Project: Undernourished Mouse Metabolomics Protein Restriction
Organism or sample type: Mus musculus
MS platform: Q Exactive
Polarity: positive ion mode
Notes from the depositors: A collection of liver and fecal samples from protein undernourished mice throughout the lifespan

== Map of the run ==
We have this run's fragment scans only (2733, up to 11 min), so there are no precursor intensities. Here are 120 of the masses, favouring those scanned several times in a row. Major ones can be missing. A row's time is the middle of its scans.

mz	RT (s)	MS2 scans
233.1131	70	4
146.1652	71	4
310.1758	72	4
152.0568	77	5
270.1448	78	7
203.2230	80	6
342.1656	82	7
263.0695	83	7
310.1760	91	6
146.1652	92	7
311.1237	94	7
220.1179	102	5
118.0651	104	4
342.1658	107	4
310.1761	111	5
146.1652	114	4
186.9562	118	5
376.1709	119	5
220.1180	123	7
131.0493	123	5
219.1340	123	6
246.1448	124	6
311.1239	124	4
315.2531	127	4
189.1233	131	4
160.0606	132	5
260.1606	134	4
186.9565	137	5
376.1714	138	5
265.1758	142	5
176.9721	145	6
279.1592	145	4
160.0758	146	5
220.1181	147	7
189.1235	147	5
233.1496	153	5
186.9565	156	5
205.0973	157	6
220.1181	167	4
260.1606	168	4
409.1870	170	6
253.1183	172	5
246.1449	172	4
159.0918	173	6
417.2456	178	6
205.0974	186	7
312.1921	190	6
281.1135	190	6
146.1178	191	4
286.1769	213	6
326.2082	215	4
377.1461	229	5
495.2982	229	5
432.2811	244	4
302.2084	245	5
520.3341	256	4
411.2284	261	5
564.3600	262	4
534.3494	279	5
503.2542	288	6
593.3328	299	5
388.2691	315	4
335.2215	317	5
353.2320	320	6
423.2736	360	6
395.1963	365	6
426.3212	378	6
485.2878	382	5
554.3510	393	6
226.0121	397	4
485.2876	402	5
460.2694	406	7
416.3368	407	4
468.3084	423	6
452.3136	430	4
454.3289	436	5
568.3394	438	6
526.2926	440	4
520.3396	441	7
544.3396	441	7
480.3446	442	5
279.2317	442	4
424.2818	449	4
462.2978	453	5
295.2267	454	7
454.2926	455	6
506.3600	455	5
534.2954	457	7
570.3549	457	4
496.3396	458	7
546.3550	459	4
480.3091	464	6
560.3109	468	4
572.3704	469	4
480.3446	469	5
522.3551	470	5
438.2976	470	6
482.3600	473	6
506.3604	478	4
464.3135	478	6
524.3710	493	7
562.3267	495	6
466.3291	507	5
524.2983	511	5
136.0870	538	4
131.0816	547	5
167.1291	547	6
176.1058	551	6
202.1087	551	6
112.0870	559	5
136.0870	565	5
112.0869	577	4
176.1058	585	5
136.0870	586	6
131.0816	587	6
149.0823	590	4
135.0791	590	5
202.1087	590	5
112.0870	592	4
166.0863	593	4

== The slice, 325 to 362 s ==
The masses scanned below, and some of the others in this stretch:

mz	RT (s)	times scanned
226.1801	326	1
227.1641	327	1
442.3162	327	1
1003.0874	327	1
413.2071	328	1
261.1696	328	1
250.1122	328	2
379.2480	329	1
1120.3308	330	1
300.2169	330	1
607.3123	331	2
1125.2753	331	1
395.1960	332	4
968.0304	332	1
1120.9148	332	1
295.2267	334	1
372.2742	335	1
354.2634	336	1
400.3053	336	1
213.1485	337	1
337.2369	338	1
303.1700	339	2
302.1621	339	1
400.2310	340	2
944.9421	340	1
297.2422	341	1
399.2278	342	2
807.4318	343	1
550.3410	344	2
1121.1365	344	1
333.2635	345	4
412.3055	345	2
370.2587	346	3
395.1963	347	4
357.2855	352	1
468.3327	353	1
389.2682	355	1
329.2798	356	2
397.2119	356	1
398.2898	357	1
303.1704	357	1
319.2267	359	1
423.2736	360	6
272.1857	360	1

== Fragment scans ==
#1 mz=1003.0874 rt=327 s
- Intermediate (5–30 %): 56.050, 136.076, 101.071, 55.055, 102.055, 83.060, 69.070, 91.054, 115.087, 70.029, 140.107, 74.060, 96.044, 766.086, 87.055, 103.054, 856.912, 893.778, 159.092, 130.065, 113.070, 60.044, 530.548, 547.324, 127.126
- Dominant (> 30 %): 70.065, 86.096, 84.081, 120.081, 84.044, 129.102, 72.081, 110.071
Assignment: By mass alone: 159.092 C10H11N2+, 140.107 C8H14NO+, 136.076 C8H10NO+, 130.065 C9H8N+, 129.102 C6H13N2O+, 120.081 C8H10N+, 115.087 C5H11N2O+, 110.071 C5H8N3+, 103.054 C8H7+, 102.055 C4H8NO2+, 101.071 C4H9N2O+, 96.044 C5H6NO+, 91.054 C7H7+, 87.055 C3H7N2O+, 86.096 C5H12N+, 84.081 C5H10N+, 84.044 C4H6NO+, 83.060 C4H7N2+, 74.060 C3H8NO+, 72.081 C4H10N+, 70.065 C4H8N+, 70.029 C3H4NO+, 69.070 C5H9+, 60.044 C2H6NO+, 56.050 C3H6N+, 55.055 C4H7+.

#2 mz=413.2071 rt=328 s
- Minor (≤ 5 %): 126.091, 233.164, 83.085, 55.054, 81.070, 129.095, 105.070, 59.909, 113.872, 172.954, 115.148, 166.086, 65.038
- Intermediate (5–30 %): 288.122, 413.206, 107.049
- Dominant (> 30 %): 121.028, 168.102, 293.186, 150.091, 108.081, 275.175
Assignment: The ion is C23H29N2O5+. Confidence 0.97.
Peaks:
- 413.206 = C23H29N2O5+ (precursor)
- 293.186 = C16H25N2O3+
- 275.175 = C16H23N2O2+
- 168.102 = C9H14NO2+
- 150.091 = C9H12NO+
- 126.091 = C7H12NO+
- 121.028 = C7H5O2+
- 108.081 = C7H10N+
- 107.049 = C7H7O+
- 83.085 = C6H11+

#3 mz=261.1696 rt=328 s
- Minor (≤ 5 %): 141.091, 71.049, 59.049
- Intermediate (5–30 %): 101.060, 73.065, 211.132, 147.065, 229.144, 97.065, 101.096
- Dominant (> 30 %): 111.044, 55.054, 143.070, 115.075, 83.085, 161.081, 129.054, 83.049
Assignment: Ion C13H25O5+, likely [M+H]+ of C13H24O5; structure open. Confidence 1.00.
Peaks:
- 229.144 = C12H21O4+ (loss of CH4O)
- 211.132 = C12H19O3+
- 161.081 = C7H13O4+
- 147.065 = C6H11O4+
- 143.070 = C7H11O3+
- 141.091 = C8H13O2+
- 129.054 = C6H9O3+
- 115.075 = C6H11O2+
- 111.044 = C6H7O2+
- 101.096 = C6H13O+
- 101.060 = C5H9O2+
- 97.065 = C6H9O+
- 83.085 = C6H11+
- 83.049 = C5H7O+
- 73.065 = C4H9O+
- 55.054 = C4H7+
Structure candidates for C13H24O5 [M+H]+, most likely first:
- 0.45 6-O-(6-hydroxyhexyl) 1-O-methyl hexanedioate, COC(=O)CCCCC(=O)OCCCCCCO
- 0.06 O=C(O)CCCCCC(=O)OCCCCCCO (in silico)
- 0.49 something else

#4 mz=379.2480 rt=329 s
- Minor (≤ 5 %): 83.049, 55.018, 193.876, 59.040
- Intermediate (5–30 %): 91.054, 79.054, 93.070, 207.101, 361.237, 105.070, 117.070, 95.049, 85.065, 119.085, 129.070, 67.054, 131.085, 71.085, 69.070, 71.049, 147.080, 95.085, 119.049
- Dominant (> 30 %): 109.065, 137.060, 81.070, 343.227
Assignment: The ion is C22H35O5+. Confidence 1.00.
Peaks:
- 361.237 = C22H33O4+ (loss of H2O)
- 343.227 = C22H31O3+ (loss of 2 H2O)
- 207.101 = C12H15O3+
- 147.080 = C10H11O+
- 137.060 = C8H9O2+
- 131.085 = C10H11+
- 129.070 = C10H9+
- 119.085 = C9H11+
- 119.049 = C8H7O+
- 117.070 = C9H9+
- 109.065 = C7H9O+
- 105.070 = C8H9+
- 95.085 = C7H11+
- 95.049 = C6H7O+
- 93.070 = C7H9+
- 91.054 = C7H7+
- 85.065 = C5H9O+
- 83.049 = C5H7O+
- 81.070 = C6H9+
- 79.054 = C6H7+
- 71.085 = C5H11+
- 71.049 = C4H7O+
- 69.070 = C5H9+
- 67.054 = C5H7+
- 55.018 = C3H3O+

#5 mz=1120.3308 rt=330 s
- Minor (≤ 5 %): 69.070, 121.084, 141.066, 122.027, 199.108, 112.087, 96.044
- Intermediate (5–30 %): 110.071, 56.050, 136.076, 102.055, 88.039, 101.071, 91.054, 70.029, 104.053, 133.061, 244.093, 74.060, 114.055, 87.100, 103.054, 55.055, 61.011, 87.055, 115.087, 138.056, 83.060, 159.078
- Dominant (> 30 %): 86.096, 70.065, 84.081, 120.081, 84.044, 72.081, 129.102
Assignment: By mass alone: 136.076 C8H10NO+, 129.102 C6H13N2O+, 120.081 C8H10N+, 115.087 C5H11N2O+, 114.055 C5H8NO2+, 110.071 C5H8N3+, 103.054 C8H7+, 102.055 C4H8NO2+, 101.071 C4H9N2O+, 91.054 C7H7+, 88.039 C3H6NO2+, 87.055 C3H7N2O+, 86.096 C5H12N+, 84.081 C5H10N+, 84.044 C4H6NO+, 83.060 C4H7N2+, 74.060 C3H8NO+, 72.081 C4H10N+, 70.065 C4H8N+, 70.029 C3H4NO+, 56.050 C3H6N+, 55.055 C4H7+.

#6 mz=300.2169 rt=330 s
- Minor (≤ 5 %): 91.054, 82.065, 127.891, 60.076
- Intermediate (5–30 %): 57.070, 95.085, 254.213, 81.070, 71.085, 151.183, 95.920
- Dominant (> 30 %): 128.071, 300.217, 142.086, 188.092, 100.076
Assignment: Ion C16H30NO4+, likely [M+H]+ of C16H29NO4; structure open. Confidence 0.97. Class: Carboxylic acids and derivatives.
Peaks:
- 300.217 = C16H30NO4+ (precursor)
- 188.092 = C8H14NO4+
- 142.086 = C7H12NO2+
- 128.071 = C6H10NO2+
- 100.076 = C5H10NO+
- 95.085 = C7H11+
- 91.054 = C7H7+
- 82.065 = C5H8N+
- 81.070 = C6H9+
- 71.085 = C5H11+
- 57.070 = C4H9+
Structure candidates for C16H29NO4 [M+H]+, most likely first:
- 0.22 4-(2-ethylhexoxy)-4-oxo-2-pyrrolidin-1-ylbutanoic acid, CCCCC(CC)COC(=O)CC(C(=O)O)N1CCCC1
- 0.08 CCCCC(CC)COC(=O)CCN1CCCC1C(=O)O (in silico)
- 0.70 something else

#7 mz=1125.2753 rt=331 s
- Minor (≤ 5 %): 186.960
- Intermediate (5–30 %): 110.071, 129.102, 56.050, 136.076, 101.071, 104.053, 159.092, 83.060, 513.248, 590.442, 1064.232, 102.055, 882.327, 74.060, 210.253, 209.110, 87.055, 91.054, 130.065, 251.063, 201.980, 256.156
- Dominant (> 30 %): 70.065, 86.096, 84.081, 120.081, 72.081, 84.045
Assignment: By mass alone: 159.092 C10H11N2+, 136.076 C8H10NO+, 130.065 C9H8N+, 129.102 C6H13N2O+, 120.081 C8H10N+, 110.071 C5H8N3+, 102.055 C4H8NO2+, 101.071 C4H9N2O+, 91.054 C7H7+, 87.055 C3H7N2O+, 86.096 C5H12N+, 84.081 C5H10N+, 84.045 C4H6NO+, 83.060 C4H7N2+, 74.060 C3H8NO+, 72.081 C4H10N+, 70.065 C4H8N+, 56.050 C3H6N+.

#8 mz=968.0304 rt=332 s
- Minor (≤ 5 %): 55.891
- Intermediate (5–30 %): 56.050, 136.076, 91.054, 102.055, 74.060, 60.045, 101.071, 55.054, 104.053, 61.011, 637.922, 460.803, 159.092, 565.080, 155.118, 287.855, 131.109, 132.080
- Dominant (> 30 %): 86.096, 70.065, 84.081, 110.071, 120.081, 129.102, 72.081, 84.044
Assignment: By mass alone: 159.092 C10H11N2+, 155.118 C8H15N2O+, 136.076 C8H10NO+, 129.102 C6H13N2O+, 120.081 C8H10N+, 110.071 C5H8N3+, 102.055 C4H8NO2+, 101.071 C4H9N2O+, 91.054 C7H7+, 86.096 C5H12N+, 84.081 C5H10N+, 84.044 C4H6NO+, 74.060 C3H8NO+, 72.081 C4H10N+, 70.065 C4H8N+, 60.045 C2H6NO+, 56.050 C3H6N+, 55.054 C4H7+.

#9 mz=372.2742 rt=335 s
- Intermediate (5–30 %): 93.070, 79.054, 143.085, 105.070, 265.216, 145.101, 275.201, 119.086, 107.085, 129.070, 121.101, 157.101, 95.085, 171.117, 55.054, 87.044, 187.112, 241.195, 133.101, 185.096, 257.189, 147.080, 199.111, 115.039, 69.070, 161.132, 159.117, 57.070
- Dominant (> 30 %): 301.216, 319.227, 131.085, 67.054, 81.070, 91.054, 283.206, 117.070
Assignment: Putatively dinoprost (C20H34O5, [M+NH4]+): CCCCCC(O)C=CC1C(O)CC(O)C1CC=CCCCC(=O)O. Class: Lipids and lipid-like molecules > Fatty Acyls.
Peaks:
- 319.227 = C20H31O3+ (loss of 2 H2O + NH3)
- 301.216 = C20H29O2+
- 283.206 = C20H27O+
- 275.201 = C18H27O2+
- 265.216 = C17H29O2+
- 257.189 = C18H25O+
- 241.195 = C18H25+
- 199.111 = C14H15O+
- 187.112 = C13H15O+
- 185.096 = C13H13O+
- 171.117 = C13H15+
- 159.117 = C12H15+
- 157.101 = C12H13+
- 147.080 = C10H11O+
- 145.101 = C11H13+
- 143.085 = C11H11+
- 133.101 = C10H13+
- 131.085 = C10H11+
- 129.070 = C10H9+
- 121.101 = C9H13+
- 119.086 = C9H11+
- 117.070 = C9H9+
- 107.085 = C8H11+
- 105.070 = C8H9+
- 95.085 = C7H11+
- 93.070 = C7H9+
- 91.054 = C7H7+
- 81.070 = C6H9+
- 79.054 = C6H7+
- 69.070 = C5H9+
- 67.054 = C5H7+
- 57.070 = C4H9+ (*CCCC)
- 55.054 = C4H7+

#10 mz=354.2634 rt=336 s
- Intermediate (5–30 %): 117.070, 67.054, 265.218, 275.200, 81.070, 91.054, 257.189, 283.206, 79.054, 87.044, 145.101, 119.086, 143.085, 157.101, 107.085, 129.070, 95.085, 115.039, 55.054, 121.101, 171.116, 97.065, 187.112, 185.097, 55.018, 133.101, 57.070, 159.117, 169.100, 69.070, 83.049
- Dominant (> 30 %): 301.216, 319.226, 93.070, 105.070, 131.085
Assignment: The ion is C20H36NO4+. Confidence 1.00.
Peaks:
- 319.226 = C20H31O3+ (loss of H2O + NH3)
- 301.216 = C20H29O2+ (loss of 2 H2O + NH3)
- 283.206 = C20H27O+
- 275.200 = C18H27O2+
- 257.189 = C18H25O+
- 187.112 = C13H15O+
- 185.097 = C13H13O+
- 171.116 = C13H15+
- 169.100 = C13H13+
- 159.117 = C12H15+
- 157.101 = C12H13+
- 145.101 = C11H13+
- 143.085 = C11H11+
- 133.101 = C10H13+
- 131.085 = C10H11+
- 129.070 = C10H9+
- 121.101 = C9H13+
- 119.086 = C9H11+
- 117.070 = C9H9+
- 115.039 = C5H7O3+
- 107.085 = C8H11+
- 105.070 = C8H9+
- 97.065 = C6H9O+
- 95.085 = C7H11+
- 93.070 = C7H9+
- 91.054 = C7H7+
- 87.044 = C4H7O2+
- 83.049 = C5H7O+
- 81.070 = C6H9+
- 79.054 = C6H7+
- 69.070 = C5H9+
- 67.054 = C5H7+
- 57.070 = C4H9+
- 55.054 = C4H7+
- 55.018 = C3H3O+
Structure candidates for C20H32O4 [M+NH4]+, most likely first:
- 0.08 Prostaglandin F2-alpha 1,9-lactone, CCCCCC(O)C=CC1C(O)CC2OC(=O)CCCC=CCC21
- 0.05 Prostaglandin F2-alpha 1,15-lactone, CCCCCC1C=CC2C(O)CC(O)C2CC=CCCCC(=O)O1
- 0.03 Prostaglandin F2-alpha 1,11-lactone, CCCCCC(O)C=CC1C2CC(O)C1CC=CCCCC(=O)O2
- 0.84 something else

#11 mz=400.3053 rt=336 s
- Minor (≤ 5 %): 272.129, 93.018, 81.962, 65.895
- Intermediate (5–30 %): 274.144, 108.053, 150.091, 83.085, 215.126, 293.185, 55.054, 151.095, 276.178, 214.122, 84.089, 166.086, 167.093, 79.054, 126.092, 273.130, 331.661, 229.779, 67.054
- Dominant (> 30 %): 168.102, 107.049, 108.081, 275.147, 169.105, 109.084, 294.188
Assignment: Formula candidates: C22H42NO5+, score 0.25. By mass alone: 167.093 C7H11N4O+, 166.086 C9H12NO2+, 150.091 C9H12NO+, 126.092 C7H12NO+, 108.081 C7H10N+, 107.049 C7H7O+, 83.085 C6H11+, 79.054 C6H7+, 67.054 C5H7+, 55.054 C4H7+.

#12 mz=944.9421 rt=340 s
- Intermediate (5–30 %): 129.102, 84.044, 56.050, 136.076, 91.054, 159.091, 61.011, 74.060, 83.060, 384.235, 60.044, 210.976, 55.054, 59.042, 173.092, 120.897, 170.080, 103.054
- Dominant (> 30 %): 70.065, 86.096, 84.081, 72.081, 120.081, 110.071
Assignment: By mass alone: 173.092 C7H13N2O3+, 136.076 C8H10NO+, 129.102 C6H13N2O+, 120.081 C8H10N+, 110.071 C5H8N3+, 103.054 C8H7+, 91.054 C7H7+, 86.096 C5H12N+, 84.081 C5H10N+, 84.044 C4H6NO+, 83.060 C4H7N2+, 74.060 C3H8NO+, 72.081 C4H10N+, 70.065 C4H8N+, 60.044 C2H6NO+, 56.050 C3H6N+, 55.054 C4H7+.

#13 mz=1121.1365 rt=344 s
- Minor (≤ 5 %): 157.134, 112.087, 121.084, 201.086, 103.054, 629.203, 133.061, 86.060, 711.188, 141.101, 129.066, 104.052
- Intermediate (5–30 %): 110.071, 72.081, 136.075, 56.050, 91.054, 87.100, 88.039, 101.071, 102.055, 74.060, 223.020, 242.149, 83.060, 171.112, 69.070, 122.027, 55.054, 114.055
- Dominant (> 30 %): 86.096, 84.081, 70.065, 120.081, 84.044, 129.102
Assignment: By mass alone: 171.112 C8H15N2O2+, 136.075 C8H10NO+, 129.102 C6H13N2O+, 120.081 C8H10N+, 114.055 C5H8NO2+, 110.071 C5H8N3+, 102.055 C4H8NO2+, 101.071 C4H9N2O+, 91.054 C7H7+, 88.039 C3H6NO2+, 86.096 C5H12N+, 84.081 C5H10N+, 84.044 C4H6NO+, 83.060 C4H7N2+, 74.060 C3H8NO+, 72.081 C4H10N+, 70.065 C4H8N+, 69.070 C5H9+, 56.050 C3H6N+, 55.054 C4H7+.

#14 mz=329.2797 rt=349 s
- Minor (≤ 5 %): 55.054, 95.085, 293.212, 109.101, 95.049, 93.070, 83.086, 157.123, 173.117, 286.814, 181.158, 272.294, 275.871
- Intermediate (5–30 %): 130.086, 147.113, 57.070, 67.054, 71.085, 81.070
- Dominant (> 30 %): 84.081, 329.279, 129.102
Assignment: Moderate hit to Lys-C12:0, C(CCCCC)CCCCCC(=O)NC(CCCCN)C(=O)O; C18H36N2O3 as [M+H]+. The formula is firmer than the structure. Could also be Lauroyl Lysine. Compound class: Organic acids and derivatives / Carboxylic acids and derivatives.
Peaks:
- 329.279 = C18H37N2O3+ (precursor)
- 147.113 = C6H15N2O2+
- 130.086 = C6H12NO2+
- 129.102 = C6H13N2O+
- 109.101 = C8H13+
- 95.085 = C7H11+
- 84.081 = C5H10N+
- 83.086 = C6H11+
- 81.070 = C6H9+
- 71.085 = C5H11+
- 67.054 = C5H7+
- 57.070 = C4H9+

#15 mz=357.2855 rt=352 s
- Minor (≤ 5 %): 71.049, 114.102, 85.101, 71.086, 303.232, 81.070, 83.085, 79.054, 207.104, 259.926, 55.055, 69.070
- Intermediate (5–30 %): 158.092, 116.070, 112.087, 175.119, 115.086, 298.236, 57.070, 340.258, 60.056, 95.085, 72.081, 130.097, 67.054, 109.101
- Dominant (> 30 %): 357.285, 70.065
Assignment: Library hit: Arg-C12:0; C18H36N4O3; [M+H]+; CCCCCCCCCCCC(=O)NC(CCCN=C(N)N)C(=O)O. Branching and double-bond position are not determined by this spectrum. Belongs to Carboxylic acids and derivatives.
Peaks:
- 357.285 = C18H37N4O3+ (precursor)
- 340.258 = C18H34N3O3+ (loss of NH3)
- 175.119 = C6H15N4O2+
- 158.092 = C6H12N3O2+
- 130.097 = C5H12N3O+
- 116.070 = C5H10NO2+
- 115.086 = C5H11N2O+
- 114.102 = C5H12N3+
- 112.087 = C5H10N3+
- 109.101 = C8H13+
- 95.085 = C7H11+
- 85.101 = C6H13+
- 83.085 = C6H11+
- 81.070 = C6H9+
- 72.081 = C4H10N+
- 71.086 = C5H11+
- 71.049 = C4H7O+
- 70.065 = C4H8N+
- 69.070 = C5H9+
- 67.054 = C5H7+
- 57.070 = C4H9+
- 55.055 = C4H7+

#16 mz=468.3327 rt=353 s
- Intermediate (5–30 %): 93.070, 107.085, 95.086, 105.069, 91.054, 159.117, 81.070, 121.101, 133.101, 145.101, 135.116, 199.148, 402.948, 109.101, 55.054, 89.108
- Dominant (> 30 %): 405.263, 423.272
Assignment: Ion formula probably C26H46NO6+. The call may need more than this one scan. Confidence 0.53.
Peaks:
- 405.263 = C24H37O5+
- 199.148 = C15H19+
- 159.117 = C12H15+
- 145.101 = C11H13+
- 135.116 = C10H15+
- 133.101 = C10H13+
- 121.101 = C9H13+
- 109.101 = C8H13+
- 107.085 = C8H11+
- 105.069 = C8H9+
- 95.086 = C7H11+
- 93.070 = C7H9+
- 91.054 = C7H7+
- 81.070 = C6H9+
- 55.054 = C4H7+

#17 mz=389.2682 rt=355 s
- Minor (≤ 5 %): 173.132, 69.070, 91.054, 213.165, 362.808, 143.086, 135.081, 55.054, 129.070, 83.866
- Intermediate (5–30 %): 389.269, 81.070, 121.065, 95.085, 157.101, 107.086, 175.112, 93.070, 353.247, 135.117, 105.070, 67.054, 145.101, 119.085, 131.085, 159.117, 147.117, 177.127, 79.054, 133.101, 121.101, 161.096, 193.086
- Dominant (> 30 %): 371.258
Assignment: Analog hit: ChenoDeoxyCholic acid | CC(CCC(=O)O)C1CCC2C3C(O)CC4CC(O)CCC4(C)C3CCC12C | [M+H-H2O]+ | delta +13.9793 | +O -H2. 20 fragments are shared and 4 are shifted. Ion formula C24H37O4+. The link is tentative.
Peaks:
- 389.269 = C24H37O4+ (precursor)
- 371.258 = C24H35O3+ (loss of H2O)
- 353.247 = C24H33O2+ (loss of 2 H2O)
- 177.127 = C12H17O+
- 175.112 = C12H15O+
- 173.132 = C13H17+
- 161.096 = C11H13O+
- 159.117 = C12H15+
- 157.101 = C12H13+
- 147.117 = C11H15+
- 145.101 = C11H13+
- 135.117 = C10H15+
- 135.081 = C9H11O+
- 133.101 = C10H13+
- 131.085 = C10H11+
- 121.101 = C9H13+
- 121.065 = C8H9O+
- 119.085 = C9H11+
- 107.086 = C8H11+
- 105.070 = C8H9+
- 95.085 = C7H11+
- 93.070 = C7H9+
- 91.054 = C7H7+
- 81.070 = C6H9+
- 79.054 = C6H7+
- 69.070 = C5H9+
- 67.054 = C5H7+
- 55.054 = C4H7+

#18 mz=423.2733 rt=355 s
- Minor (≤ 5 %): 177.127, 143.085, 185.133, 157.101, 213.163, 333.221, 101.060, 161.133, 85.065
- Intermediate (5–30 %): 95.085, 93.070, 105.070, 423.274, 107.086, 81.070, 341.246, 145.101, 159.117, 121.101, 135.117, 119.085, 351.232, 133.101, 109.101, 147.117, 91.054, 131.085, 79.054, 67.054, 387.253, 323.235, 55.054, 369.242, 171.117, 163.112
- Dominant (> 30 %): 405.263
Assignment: Level 3: related to the [M+H]+ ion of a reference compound, CC(CCC(=O)O)C1CCC2C3CC(=O)C4CC(O)CCC4(C)C3CCC12C, with +O2 (+31.9898 Da). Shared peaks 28, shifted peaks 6. Formula C24H38O6, [M+H]+. Treat the relationship as a lead only.
Peaks:
- 423.274 = C24H39O6+ (precursor)
- 405.263 = C24H37O5+ (loss of H2O)
- 387.253 = C24H35O4+ (loss of 2 H2O)
- 369.242 = C24H33O3+ (loss of 3 H2O)
- 213.163 = C16H21+
- 185.133 = C14H17+
- 177.127 = C12H17O+
- 171.117 = C13H15+
- 163.112 = C11H15O+
- 161.133 = C12H17+
- 159.117 = C12H15+
- 157.101 = C12H13+
- 147.117 = C11H15+
- 145.101 = C11H13+
- 135.117 = C10H15+
- 133.101 = C10H13+
- 121.101 = C9H13+
- 119.085 = C9H11+
- 109.101 = C8H13+
- 107.086 = C8H11+
- 105.070 = C8H9+
- 101.060 = C5H9O2+
- 95.085 = C7H11+
- 93.070 = C7H9+
- 91.054 = C7H7+
- 85.065 = C5H9O+
- 81.070 = C6H9+
- 79.054 = C6H7+

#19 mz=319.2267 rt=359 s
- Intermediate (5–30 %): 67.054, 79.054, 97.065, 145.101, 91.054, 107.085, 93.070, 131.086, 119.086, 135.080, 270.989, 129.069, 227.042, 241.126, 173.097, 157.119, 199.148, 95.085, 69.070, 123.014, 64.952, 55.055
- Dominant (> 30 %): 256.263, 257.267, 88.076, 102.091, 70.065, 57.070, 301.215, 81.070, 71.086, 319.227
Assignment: Mass differences fit H2O to 301.215. By mass alone: 145.101 C11H13+, 135.080 C9H11O+, 131.086 C10H11+, 129.069 C10H9+, 119.086 C9H11+, 107.085 C8H11+, 102.091 C5H12NO+, 97.065 C6H9O+, 95.085 C7H11+, 93.070 C7H9+, 91.054 C7H7+, 88.076 C4H10NO+, 81.070 C6H9+, 79.054 C6H7+, 71.086 C5H11+, 70.065 C4H8N+, 69.070 C5H9+, 67.054 C5H7+, 57.070 C4H9+, 55.055 C4H7+.

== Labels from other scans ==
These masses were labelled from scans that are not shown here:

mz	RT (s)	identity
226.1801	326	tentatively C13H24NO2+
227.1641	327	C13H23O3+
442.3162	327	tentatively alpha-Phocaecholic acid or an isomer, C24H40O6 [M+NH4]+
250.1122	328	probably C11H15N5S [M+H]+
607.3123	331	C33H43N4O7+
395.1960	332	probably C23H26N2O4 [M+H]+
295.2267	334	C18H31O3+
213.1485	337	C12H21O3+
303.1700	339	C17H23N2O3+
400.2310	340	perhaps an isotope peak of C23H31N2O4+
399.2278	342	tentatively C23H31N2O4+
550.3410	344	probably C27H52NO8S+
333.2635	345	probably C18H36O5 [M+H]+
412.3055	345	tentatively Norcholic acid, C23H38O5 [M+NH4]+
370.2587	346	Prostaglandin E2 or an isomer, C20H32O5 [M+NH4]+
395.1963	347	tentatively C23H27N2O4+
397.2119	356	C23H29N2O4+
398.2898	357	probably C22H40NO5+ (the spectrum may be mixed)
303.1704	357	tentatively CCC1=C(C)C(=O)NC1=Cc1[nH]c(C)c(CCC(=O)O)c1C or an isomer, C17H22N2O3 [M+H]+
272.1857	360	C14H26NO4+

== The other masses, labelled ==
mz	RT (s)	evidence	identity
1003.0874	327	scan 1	no label
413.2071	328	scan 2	C23H29N2O5+
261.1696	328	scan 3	probably C13H24O5 [M+H]+
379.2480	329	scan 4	C22H35O5+
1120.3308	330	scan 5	no label
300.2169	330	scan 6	probably C16H29NO4 [M+H]+
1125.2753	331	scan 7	no label
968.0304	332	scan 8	no label
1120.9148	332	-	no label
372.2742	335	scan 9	putatively dinoprost, C20H34O5 [M+NH4]+
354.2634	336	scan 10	C20H36NO4+
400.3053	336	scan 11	no label
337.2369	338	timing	probably [M+H-H2O]+ of the molecule that gives 372.2742 (putatively dinoprost)
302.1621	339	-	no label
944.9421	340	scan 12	no label
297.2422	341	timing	probably [M+H-2H2O]+ of the molecule that gives 333.2635 (C18H36O5)
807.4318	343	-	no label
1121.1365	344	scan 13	no label
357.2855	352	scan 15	putatively Arg-C12:0 or an isomer, C18H36N4O3 [M+H]+
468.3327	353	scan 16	tentatively C26H46NO6+
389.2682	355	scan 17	C24H37O4+
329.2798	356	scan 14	tentatively Lys-C12:0 or an isomer, C18H36N2O3 [M+H]+
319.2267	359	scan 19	no label
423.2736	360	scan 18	probably C24H38O6 [M+H]+

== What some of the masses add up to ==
- At 335 s, 2 masses probably come from one molecule, putatively dinoprost (C20H34O5): 372.2742 [M+NH4]+ and 337.2369 [M+H-H2O]+.
- At 345 s, 2 masses probably come from one molecule, C18H36O5: 333.2635 [M+H]+ and 297.2422 [M+H-2H2O]+.